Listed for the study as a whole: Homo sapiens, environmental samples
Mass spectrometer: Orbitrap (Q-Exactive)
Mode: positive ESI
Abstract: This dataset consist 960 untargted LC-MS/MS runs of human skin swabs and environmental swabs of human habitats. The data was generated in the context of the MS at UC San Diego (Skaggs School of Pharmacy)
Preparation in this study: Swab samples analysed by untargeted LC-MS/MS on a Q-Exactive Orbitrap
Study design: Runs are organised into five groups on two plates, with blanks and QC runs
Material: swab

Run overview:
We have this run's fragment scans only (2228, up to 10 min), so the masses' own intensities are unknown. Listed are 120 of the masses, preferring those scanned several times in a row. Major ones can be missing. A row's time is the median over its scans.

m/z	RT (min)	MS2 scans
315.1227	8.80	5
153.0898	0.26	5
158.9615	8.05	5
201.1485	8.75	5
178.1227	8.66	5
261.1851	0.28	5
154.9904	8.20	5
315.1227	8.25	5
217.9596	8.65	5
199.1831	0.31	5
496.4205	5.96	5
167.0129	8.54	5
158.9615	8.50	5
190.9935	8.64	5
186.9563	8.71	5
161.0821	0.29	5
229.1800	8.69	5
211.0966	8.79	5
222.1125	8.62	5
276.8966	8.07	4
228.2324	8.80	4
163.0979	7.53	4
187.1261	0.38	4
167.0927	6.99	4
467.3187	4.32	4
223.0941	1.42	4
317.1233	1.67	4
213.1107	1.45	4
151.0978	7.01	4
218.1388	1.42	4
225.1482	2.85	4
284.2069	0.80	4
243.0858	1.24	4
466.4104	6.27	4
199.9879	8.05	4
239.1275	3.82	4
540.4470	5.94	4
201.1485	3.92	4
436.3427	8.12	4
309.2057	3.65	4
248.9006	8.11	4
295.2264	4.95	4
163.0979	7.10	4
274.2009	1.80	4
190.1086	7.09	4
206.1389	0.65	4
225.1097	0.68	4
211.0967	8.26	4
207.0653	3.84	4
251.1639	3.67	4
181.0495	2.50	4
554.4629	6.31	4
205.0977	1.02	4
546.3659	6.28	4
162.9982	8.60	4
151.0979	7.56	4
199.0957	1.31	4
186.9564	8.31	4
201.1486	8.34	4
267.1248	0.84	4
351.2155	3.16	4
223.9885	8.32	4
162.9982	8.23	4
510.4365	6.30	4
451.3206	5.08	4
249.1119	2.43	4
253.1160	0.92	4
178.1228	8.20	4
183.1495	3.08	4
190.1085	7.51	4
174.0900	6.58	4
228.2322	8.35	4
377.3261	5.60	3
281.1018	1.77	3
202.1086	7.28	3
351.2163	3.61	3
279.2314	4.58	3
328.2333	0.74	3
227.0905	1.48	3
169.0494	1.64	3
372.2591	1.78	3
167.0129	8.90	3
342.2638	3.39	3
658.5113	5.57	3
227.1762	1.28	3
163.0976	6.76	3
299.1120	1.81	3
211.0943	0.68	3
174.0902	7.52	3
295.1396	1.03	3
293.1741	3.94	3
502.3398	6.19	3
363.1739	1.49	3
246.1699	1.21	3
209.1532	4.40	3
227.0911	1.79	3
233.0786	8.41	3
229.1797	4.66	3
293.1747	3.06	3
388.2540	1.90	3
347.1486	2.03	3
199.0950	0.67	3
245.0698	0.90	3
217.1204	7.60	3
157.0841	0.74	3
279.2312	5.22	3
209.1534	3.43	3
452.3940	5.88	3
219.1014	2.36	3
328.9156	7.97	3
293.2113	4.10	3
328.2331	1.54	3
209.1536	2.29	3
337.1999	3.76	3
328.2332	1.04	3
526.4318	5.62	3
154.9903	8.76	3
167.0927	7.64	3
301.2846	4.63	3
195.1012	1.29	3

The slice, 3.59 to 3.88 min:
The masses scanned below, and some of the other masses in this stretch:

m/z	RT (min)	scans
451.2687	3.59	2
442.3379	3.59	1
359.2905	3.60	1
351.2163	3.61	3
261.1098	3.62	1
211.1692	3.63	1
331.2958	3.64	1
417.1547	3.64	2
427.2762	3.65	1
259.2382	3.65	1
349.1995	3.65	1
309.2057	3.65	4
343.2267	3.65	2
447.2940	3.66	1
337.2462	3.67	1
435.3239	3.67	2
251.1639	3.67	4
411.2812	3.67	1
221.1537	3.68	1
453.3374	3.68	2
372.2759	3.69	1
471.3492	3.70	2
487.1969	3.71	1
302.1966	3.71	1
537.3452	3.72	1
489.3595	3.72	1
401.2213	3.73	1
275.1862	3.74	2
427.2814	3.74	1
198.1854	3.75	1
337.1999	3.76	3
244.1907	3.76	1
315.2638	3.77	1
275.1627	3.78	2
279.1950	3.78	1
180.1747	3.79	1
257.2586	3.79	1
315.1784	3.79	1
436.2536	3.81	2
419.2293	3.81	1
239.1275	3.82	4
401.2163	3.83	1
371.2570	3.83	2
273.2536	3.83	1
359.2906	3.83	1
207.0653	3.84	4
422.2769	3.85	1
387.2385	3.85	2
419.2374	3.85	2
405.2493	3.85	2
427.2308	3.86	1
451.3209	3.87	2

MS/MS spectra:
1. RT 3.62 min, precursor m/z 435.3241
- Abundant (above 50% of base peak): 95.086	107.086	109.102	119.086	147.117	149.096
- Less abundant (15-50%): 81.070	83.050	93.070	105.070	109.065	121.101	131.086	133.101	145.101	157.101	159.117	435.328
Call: The ion is C30H43O2+. Likely class: Prenol lipids.
Annotated peaks:
  m/z 81.070 C6H9+
  m/z 83.050 C5H7O+
  m/z 93.070 C7H9+
  m/z 95.086 C7H11+
  m/z 105.070 C8H9+
  m/z 107.086 C8H11+
  m/z 109.065 C7H9O+
  m/z 109.102 C8H13+
  m/z 119.086 C9H11+
  m/z 121.101 C9H13+
  m/z 131.086 C10H11+
  m/z 133.101 C10H13+
  m/z 145.101 C11H13+
  m/z 147.117 C11H15+
  m/z 149.096 C10H13O+
  m/z 157.101 C12H13+
  m/z 159.117 C12H15+
  m/z 435.328 precursor

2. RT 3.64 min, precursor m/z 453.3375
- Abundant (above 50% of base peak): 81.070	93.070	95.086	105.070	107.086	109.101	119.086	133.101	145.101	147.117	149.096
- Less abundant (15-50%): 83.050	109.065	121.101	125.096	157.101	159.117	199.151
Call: The ion is C30H45O3+. Likely class: Prenol lipids.
Annotated peaks:
  m/z 81.070 C6H9+
  m/z 83.050 C5H7O+
  m/z 93.070 C7H9+
  m/z 95.086 C7H11+
  m/z 105.070 C8H9+
  m/z 107.086 C8H11+
  m/z 109.065 C7H9O+
  m/z 109.101 C8H13+
  m/z 119.086 C9H11+
  m/z 121.101 C9H13+
  m/z 125.096 C8H13O+
  m/z 133.101 C10H13+
  m/z 145.101 C11H13+
  m/z 147.117 C11H15+
  m/z 149.096 C10H13O+
  m/z 157.101 C12H13+
  m/z 159.117 C12H15+

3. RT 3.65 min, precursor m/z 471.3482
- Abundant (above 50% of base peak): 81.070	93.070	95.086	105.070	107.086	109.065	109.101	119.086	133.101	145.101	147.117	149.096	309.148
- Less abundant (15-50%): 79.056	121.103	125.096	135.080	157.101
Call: Ion C30H47O4+, likely [M+H]+ of C30H46O4; structure open.
Annotated peaks:
  m/z 81.070 C6H9+
  m/z 93.070 C7H9+
  m/z 95.086 C7H11+
  m/z 105.070 C8H9+
  m/z 107.086 C8H11+
  m/z 109.065 C7H9O+
  m/z 109.101 C8H13+
  m/z 119.086 C9H11+
  m/z 125.096 C8H13O+
  m/z 133.101 C10H13+
  m/z 145.101 C11H13+
  m/z 147.117 C11H15+
  m/z 149.096 C10H13O+
  m/z 157.101 C12H13+

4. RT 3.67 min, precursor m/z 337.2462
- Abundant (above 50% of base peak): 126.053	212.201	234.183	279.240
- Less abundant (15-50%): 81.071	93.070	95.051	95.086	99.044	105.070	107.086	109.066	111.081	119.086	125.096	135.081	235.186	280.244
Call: Small ions: 119.086 C9H11+, 111.081 C7H11O+, 107.086 C8H11+, 105.070 C8H9+, 99.044 C5H7O2+, 95.086 C7H11+, 93.070 C7H9+, 81.071 C6H9+. Formula: undetermined. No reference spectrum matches.

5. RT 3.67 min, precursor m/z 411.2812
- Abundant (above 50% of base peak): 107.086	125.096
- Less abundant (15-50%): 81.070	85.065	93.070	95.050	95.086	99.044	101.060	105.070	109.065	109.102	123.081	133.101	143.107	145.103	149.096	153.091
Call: Small ions: 133.101 C10H13+, 125.096 C8H13O+, 109.102 C8H13+, 109.065 C7H9O+, 107.086 C8H11+, 105.070 C8H9+, 101.060 C5H9O2+, 99.044 C5H7O2+, 95.086 C7H11+, 95.050 C6H7O+, 93.070 C7H9+, 85.065 C5H9O+, 81.070 C6H9+. Formula: undetermined. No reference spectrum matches.

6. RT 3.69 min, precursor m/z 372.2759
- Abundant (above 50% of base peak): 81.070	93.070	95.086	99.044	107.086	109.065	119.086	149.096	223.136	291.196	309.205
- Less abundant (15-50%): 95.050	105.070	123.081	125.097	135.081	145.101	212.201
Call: Tentative composition C20H38NO5+. This scan alone may not settle the call.
Annotated peaks:
  m/z 81.070 C6H9+
  m/z 93.070 C7H9+
  m/z 95.050 C6H7O+
  m/z 95.086 C7H11+
  m/z 99.044 C5H7O2+
  m/z 105.070 C8H9+
  m/z 107.086 C8H11+
  m/z 109.065 C7H9O+
  m/z 119.086 C9H11+
  m/z 125.097 C8H13O+
  m/z 145.101 C11H13+
  m/z 149.096 C10H13O+
  m/z 212.201 C13H26NO+
  m/z 291.196 C18H27O3+
  m/z 309.205 C18H29O4+

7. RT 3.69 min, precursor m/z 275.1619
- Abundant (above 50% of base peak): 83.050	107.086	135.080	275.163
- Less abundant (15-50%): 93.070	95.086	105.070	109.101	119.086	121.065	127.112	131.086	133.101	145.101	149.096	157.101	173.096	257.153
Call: Tentative composition C15H24NaO3+. This ion alone may not settle the call.
Annotated peaks:
  m/z 83.050 C5H7O+
  m/z 93.070 C7H9+
  m/z 95.086 C7H11+
  m/z 105.070 C8H9+
  m/z 107.086 C8H11+
  m/z 109.101 C8H13+
  m/z 119.086 C9H11+
  m/z 121.065 C8H9O+
  m/z 127.112 C8H15O+
  m/z 131.086 C10H11+
  m/z 133.101 C10H13+
  m/z 145.101 C11H13+
  m/z 149.096 C10H13O+
  m/z 157.101 C12H13+
  m/z 173.096 C12H13O+
  m/z 275.163 precursor

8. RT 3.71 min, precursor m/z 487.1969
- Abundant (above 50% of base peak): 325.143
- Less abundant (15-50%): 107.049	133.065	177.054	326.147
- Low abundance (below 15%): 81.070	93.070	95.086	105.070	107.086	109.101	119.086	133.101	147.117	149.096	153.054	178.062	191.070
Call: Tentative composition C26H31O9+. This scan alone may not settle the call.
Annotated peaks:
  m/z 81.070 C6H9+
  m/z 93.070 C7H9+
  m/z 95.086 C7H11+
  m/z 105.070 C8H9+
  m/z 107.049 C7H7O+
  m/z 107.086 C8H11+
  m/z 109.101 C8H13+
  m/z 119.086 C9H11+
  m/z 133.065 C9H9O+
  m/z 133.101 C10H13+
  m/z 147.117 C11H15+
  m/z 149.096 C10H13O+
  m/z 153.054 C8H9O3+
  m/z 177.054 C10H9O3+
  m/z 178.062 C10H10O3+•
  m/z 191.070 C11H11O3+
  m/z 325.143 C20H21O4+

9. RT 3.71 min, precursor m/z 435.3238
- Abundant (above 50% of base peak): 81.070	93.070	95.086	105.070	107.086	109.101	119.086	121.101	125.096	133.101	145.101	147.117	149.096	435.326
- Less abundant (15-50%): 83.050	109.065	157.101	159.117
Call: The ion is C30H43O2+.
Annotated peaks:
  m/z 81.070 C6H9+
  m/z 83.050 C5H7O+
  m/z 93.070 C7H9+
  m/z 95.086 C7H11+
  m/z 105.070 C8H9+
  m/z 107.086 C8H11+
  m/z 109.065 C7H9O+
  m/z 109.101 C8H13+
  m/z 119.086 C9H11+
  m/z 121.101 C9H13+
  m/z 125.096 C8H13O+
  m/z 133.101 C10H13+
  m/z 145.101 C11H13+
  m/z 147.117 C11H15+
  m/z 149.096 C10H13O+
  m/z 157.101 C12H13+
  m/z 159.117 C12H15+
  m/z 435.326 precursor

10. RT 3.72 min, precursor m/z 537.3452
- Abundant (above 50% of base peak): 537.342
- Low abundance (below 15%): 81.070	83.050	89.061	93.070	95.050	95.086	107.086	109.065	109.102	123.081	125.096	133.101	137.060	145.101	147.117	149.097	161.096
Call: Small ions: 149.097 C10H13O+, 147.117 C11H15+, 145.101 C11H13+, 133.101 C10H13+, 125.096 C8H13O+, 109.102 C8H13+, 109.065 C7H9O+, 107.086 C8H11+, 95.086 C7H11+, 95.050 C6H7O+, 93.070 C7H9+, 89.061 C4H9O2+, 83.050 C5H7O+, 81.070 C6H9+. Tentative formulas, best first: C27H53O8S+, score 0.10. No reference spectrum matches. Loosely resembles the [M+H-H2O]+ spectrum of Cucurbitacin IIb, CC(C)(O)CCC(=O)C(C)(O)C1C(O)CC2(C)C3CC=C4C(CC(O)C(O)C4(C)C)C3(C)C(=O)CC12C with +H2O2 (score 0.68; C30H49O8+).

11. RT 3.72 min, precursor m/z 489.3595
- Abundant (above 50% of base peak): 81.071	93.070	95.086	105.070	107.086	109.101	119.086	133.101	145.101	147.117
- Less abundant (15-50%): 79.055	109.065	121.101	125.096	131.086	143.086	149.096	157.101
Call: Tentative composition C30H49O5+. This ion alone may not settle the call.
Annotated peaks:
  m/z 79.055 C6H7+
  m/z 81.071 C6H9+
  m/z 93.070 C7H9+
  m/z 95.086 C7H11+
  m/z 105.070 C8H9+
  m/z 107.086 C8H11+
  m/z 109.065 C7H9O+
  m/z 109.101 C8H13+
  m/z 119.086 C9H11+
  m/z 121.101 C9H13+
  m/z 125.096 C8H13O+
  m/z 131.086 C10H11+
  m/z 133.101 C10H13+
  m/z 143.086 C11H11+
  m/z 145.101 C11H13+
  m/z 147.117 C11H15+
  m/z 149.096 C10H13O+
  m/z 157.101 C12H13+

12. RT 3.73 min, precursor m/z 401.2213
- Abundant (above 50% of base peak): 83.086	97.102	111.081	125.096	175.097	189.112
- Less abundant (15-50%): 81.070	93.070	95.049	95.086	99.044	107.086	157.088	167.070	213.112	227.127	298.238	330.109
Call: Small ions: 125.096 C8H13O+, 111.081 C7H11O+, 107.086 C8H11+, 99.044 C5H7O2+, 97.102 C7H13+, 95.086 C7H11+, 95.049 C6H7O+, 93.070 C7H9+, 83.086 C6H11+, 81.070 C6H9+. Tentative formulas, best first: C18H33N4O4S+, score 0.22. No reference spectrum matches.

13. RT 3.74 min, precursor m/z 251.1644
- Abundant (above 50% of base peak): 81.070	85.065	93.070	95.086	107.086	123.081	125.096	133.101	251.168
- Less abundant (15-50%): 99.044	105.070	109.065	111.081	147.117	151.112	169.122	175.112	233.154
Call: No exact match. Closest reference: 5-hydroxyculmorin, CC1(C)C(O)CCC2(C)C3C(O)CC2(C)C(O)C31 ([M+H-H2O]+ 237.1849), shifted by +13.9793 (+O -H2). That gives C15H23O3+. Treat the relationship as a lead only.
Annotated peaks:
  m/z 81.070 C6H9+
  m/z 85.065 C5H9O+
  m/z 93.070 C7H9+
  m/z 95.086 C7H11+
  m/z 99.044 C5H7O2+
  m/z 105.070 C8H9+
  m/z 107.086 C8H11+
  m/z 109.065 C7H9O+
  m/z 111.081 C7H11O+
  m/z 125.096 C8H13O+
  m/z 133.101 C10H13+
  m/z 147.117 C11H15+
  m/z 151.112 C10H15O+
  m/z 175.112 C12H15O+
  m/z 233.154 C15H21O2+

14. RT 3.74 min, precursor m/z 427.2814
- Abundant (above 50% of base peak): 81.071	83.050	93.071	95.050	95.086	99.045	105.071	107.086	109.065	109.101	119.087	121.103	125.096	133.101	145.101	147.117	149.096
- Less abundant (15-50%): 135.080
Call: Small ions: 147.117 C11H15+, 145.101 C11H13+, 133.101 C10H13+, 125.096 C8H13O+, 109.101 C8H13+, 109.065 C7H9O+, 107.086 C8H11+, 95.086 C7H11+, 95.050 C6H7O+, 83.050 C5H7O+. Formula: undetermined. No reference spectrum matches.

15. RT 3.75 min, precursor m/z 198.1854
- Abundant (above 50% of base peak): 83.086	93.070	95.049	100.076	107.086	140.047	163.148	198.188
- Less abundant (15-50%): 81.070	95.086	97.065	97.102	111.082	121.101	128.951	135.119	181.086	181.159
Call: Losses from the precursor: NH3 to 181.159, H2O + NH3 to 163.148. Small ions: 100.076 C5H10NO+, 97.102 C7H13+, 97.065 C6H9O+, 95.086 C7H11+, 83.086 C6H11+, 81.070 C6H9+. Formula: undetermined. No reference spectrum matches.

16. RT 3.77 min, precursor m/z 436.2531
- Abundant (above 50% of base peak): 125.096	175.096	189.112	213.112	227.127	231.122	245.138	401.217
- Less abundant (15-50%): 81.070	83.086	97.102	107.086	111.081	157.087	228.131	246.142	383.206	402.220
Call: Tentative composition C20H38NO9+.
Annotated peaks:
  m/z 81.070 C6H9+
  m/z 83.086 C6H11+
  m/z 97.102 C7H13+
  m/z 107.086 C8H11+
  m/z 111.081 C7H11O+
  m/z 125.096 C8H13O+
  m/z 175.096 C8H15O4+
  m/z 189.112 C9H17O4+
  m/z 213.112 C11H17O4+
  m/z 227.127 C12H19O4+
  m/z 231.122 C11H19O5+
  m/z 245.138 C12H21O5+
  m/z 383.206 C20H31O7+
  m/z 401.217 C20H33O8+

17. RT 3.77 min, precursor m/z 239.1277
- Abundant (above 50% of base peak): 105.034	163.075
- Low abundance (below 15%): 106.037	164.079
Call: Ion C13H19O4+, likely [M+H]+ of C13H18O4; structure open.
Annotated peaks:
  m/z 105.034 C7H5O+
  m/z 163.075 C10H11O2+

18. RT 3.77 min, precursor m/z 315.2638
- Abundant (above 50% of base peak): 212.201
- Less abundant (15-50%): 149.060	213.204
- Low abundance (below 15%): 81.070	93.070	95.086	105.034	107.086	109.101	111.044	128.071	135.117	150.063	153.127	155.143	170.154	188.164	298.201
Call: Tentatively 2-[3-(decanoylamino)propyl-dimethylazaniumyl]acetate, CCCCCCCCCC(=O)NCCC[N+](C)(C)CC(=O)[O-] (C17H34N2O3, [M+H]+).
Annotated peaks:
  m/z 81.070 C6H9+
  m/z 93.070 C7H9+
  m/z 95.086 C7H11+
  m/z 105.034 C7H5O+
  m/z 107.086 C8H11+
  m/z 111.044 C6H7O2+
  m/z 128.071 C6H10NO2+
  m/z 135.117 C10H15+
  m/z 149.060 C9H9O2+
  m/z 153.127 C10H17O+
  m/z 155.143 C10H19O+
  m/z 170.154 C10H20NO+
  m/z 188.164 C10H22NO2+
  m/z 212.201 C13H26NO+
Ranked candidates for C17H34N2O3 [M+H]+:
  0.63 2-[3-(decanoylamino)propyl-dimethylazaniumyl]acetate, CCCCCCCCCC(=O)NCCC[N+](C)(C)CC(=O)[O-]
  0.37 something else

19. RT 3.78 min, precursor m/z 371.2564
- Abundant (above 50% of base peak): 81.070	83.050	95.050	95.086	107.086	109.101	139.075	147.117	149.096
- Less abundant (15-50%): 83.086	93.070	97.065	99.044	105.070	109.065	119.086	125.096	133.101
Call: Ion C24H35O3+, likely [M+H]+ of C24H34O3; structure open.
Annotated peaks:
  m/z 81.070 C6H9+
  m/z 83.050 C5H7O+
  m/z 83.086 C6H11+
  m/z 93.070 C7H9+
  m/z 95.050 C6H7O+
  m/z 95.086 C7H11+
  m/z 97.065 C6H9O+
  m/z 99.044 C5H7O2+
  m/z 105.070 C8H9+
  m/z 107.086 C8H11+
  m/z 109.065 C7H9O+
  m/z 109.101 C8H13+
  m/z 119.086 C9H11+
  m/z 125.096 C8H13O+
  m/z 133.101 C10H13+
  m/z 139.075 C8H11O2+
  m/z 147.117 C11H15+
  m/z 149.096 C10H13O+

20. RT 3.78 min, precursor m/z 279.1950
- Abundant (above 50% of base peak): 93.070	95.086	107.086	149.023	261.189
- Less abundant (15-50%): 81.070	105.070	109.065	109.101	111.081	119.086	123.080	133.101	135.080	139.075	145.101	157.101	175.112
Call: Small ions: 145.101 C11H13+, 133.101 C10H13+, 119.086 C9H11+, 111.081 C7H11O+, 109.101 C8H13+, 109.065 C7H9O+, 107.086 C8H11+, 105.070 C8H9+, 95.086 C7H11+, 93.070 C7H9+, 81.070 C6H9+. Formula: undetermined. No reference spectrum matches.

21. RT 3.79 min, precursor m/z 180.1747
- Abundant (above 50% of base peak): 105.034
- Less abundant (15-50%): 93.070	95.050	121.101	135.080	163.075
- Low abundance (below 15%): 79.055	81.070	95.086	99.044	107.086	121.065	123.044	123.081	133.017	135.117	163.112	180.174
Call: The ion is C12H22N+. May be an in-source fragment. Some main peaks are unassigned, so the spectrum may be mixed.

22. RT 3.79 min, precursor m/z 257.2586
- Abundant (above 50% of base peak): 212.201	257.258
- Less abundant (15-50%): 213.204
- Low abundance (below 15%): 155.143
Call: Likely N-[3-(dimethylamino)propyl]decanamide, CCCCCCCCCC(=O)NCCCN(C)C (C15H32N2O, [M+H]+).
Annotated peaks:
  m/z 212.201 C13H26NO+
  m/z 257.258 precursor
Ranked candidates for C15H32N2O [M+H]+:
  0.79 N-[3-(dimethylamino)propyl]decanamide, CCCCCCCCCC(=O)NCCCN(C)C
  0.21 something else

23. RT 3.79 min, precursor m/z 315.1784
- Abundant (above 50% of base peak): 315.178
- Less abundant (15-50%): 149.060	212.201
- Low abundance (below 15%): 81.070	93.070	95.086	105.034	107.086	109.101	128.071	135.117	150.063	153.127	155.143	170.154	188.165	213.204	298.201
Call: Small ions: 135.117 C10H15+, 109.101 C8H13+, 107.086 C8H11+, 95.086 C7H11+, 93.070 C7H9+, 81.070 C6H9+. Formula: undetermined. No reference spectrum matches.

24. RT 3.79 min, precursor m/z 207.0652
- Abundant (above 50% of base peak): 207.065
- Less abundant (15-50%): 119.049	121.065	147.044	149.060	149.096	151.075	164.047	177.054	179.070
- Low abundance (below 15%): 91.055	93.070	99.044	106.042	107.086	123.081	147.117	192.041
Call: The ion is C11H11O4+.
Annotated peaks:
  m/z 91.055 C7H7+
  m/z 93.070 C7H9+
  m/z 99.044 C5H7O2+
  m/z 106.042 C7H6O+•
  m/z 107.086 C8H11+
  m/z 119.049 C8H7O+
  m/z 121.065 C8H9O+
  m/z 147.044 C9H7O2+
  m/z 149.060 C9H9O2+
  m/z 151.075 C9H11O2+
  m/z 164.047 C9H8O3+•
  m/z 177.054 C10H9O3+
  m/z 179.070 C10H11O3+
  m/z 192.041 C10H8O4+•
  m/z 207.065 precursor

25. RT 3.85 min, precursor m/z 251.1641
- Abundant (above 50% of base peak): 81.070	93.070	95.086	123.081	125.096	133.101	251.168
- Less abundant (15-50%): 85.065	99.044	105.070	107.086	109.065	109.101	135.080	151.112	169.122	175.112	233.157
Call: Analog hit: 5-hydroxyculmorin | CC1(C)C(O)CCC2(C)C3C(O)CC2(C)C(O)C31 | [M+H-2H2O]+ | delta +31.9898 | +O2. That gives C15H23O3+. The link is tentative.
Annotated peaks:
  m/z 81.070 C6H9+
  m/z 85.065 C5H9O+
  m/z 93.070 C7H9+
  m/z 95.086 C7H11+
  m/z 99.044 C5H7O2+
  m/z 105.070 C8H9+
  m/z 107.086 C8H11+
  m/z 109.065 C7H9O+
  m/z 109.101 C8H13+
  m/z 125.096 C8H13O+
  m/z 133.101 C10H13+
  m/z 169.122 C10H17O2+

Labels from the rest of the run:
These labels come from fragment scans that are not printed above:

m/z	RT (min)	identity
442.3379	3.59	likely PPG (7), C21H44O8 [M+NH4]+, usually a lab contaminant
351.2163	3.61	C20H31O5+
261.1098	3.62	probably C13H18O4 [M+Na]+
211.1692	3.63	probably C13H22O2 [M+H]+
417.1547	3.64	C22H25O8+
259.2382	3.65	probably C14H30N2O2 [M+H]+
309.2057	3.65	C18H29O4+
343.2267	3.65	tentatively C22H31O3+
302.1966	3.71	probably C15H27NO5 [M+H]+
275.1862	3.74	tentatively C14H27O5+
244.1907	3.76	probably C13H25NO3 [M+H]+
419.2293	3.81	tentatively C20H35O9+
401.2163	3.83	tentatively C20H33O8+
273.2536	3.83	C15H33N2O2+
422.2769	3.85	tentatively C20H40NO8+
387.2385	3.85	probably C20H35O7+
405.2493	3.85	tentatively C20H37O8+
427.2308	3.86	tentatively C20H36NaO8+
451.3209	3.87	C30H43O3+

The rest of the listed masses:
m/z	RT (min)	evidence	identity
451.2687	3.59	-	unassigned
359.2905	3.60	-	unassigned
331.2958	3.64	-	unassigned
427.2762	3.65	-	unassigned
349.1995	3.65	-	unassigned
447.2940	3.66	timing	probably [M+Na]+ of the molecule that gives 442.3379 (likely PPG (7)), usually a lab contaminant
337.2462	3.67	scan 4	unassigned
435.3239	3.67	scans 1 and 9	C30H43O2+
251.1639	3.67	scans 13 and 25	C15H23O3+
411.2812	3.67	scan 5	unassigned
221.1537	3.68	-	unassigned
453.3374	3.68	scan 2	C30H45O3+
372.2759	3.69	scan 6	tentatively C20H38NO5+
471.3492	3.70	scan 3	probably C30H46O4 [M+H]+
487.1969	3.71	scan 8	tentatively C26H31O9+
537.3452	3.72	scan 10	unassigned
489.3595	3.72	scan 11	tentatively C30H49O5+
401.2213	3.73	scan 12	unassigned
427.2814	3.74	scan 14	unassigned
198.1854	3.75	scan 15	unassigned
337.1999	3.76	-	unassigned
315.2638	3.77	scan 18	tentatively 2-[3-(decanoylamino)propyl-dimethylazaniumyl]acetate, C17H34N2O3 [M+H]+, usually a lab contaminant
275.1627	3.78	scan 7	tentatively C15H24NaO3+
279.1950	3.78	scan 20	unassigned
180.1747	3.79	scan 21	probably C12H22N+ (the spectrum may be mixed)
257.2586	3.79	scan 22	likely N-[3-(dimethylamino)propyl]decanamide, C15H32N2O [M+H]+, usually a lab contaminant
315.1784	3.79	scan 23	unassigned
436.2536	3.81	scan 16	tentatively C20H38NO9+
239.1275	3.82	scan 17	probably C13H18O4 [M+H]+
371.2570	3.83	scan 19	probably C24H34O3 [M+H]+
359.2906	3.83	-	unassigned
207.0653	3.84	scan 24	C11H11O4+
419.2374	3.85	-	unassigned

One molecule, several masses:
- At 3.59 min, 2 masses probably come from one molecule, likely PPG (7) (C21H44O8), usually a lab contaminant: 442.3379 [M+NH4]+ and 447.2940 [M+Na]+.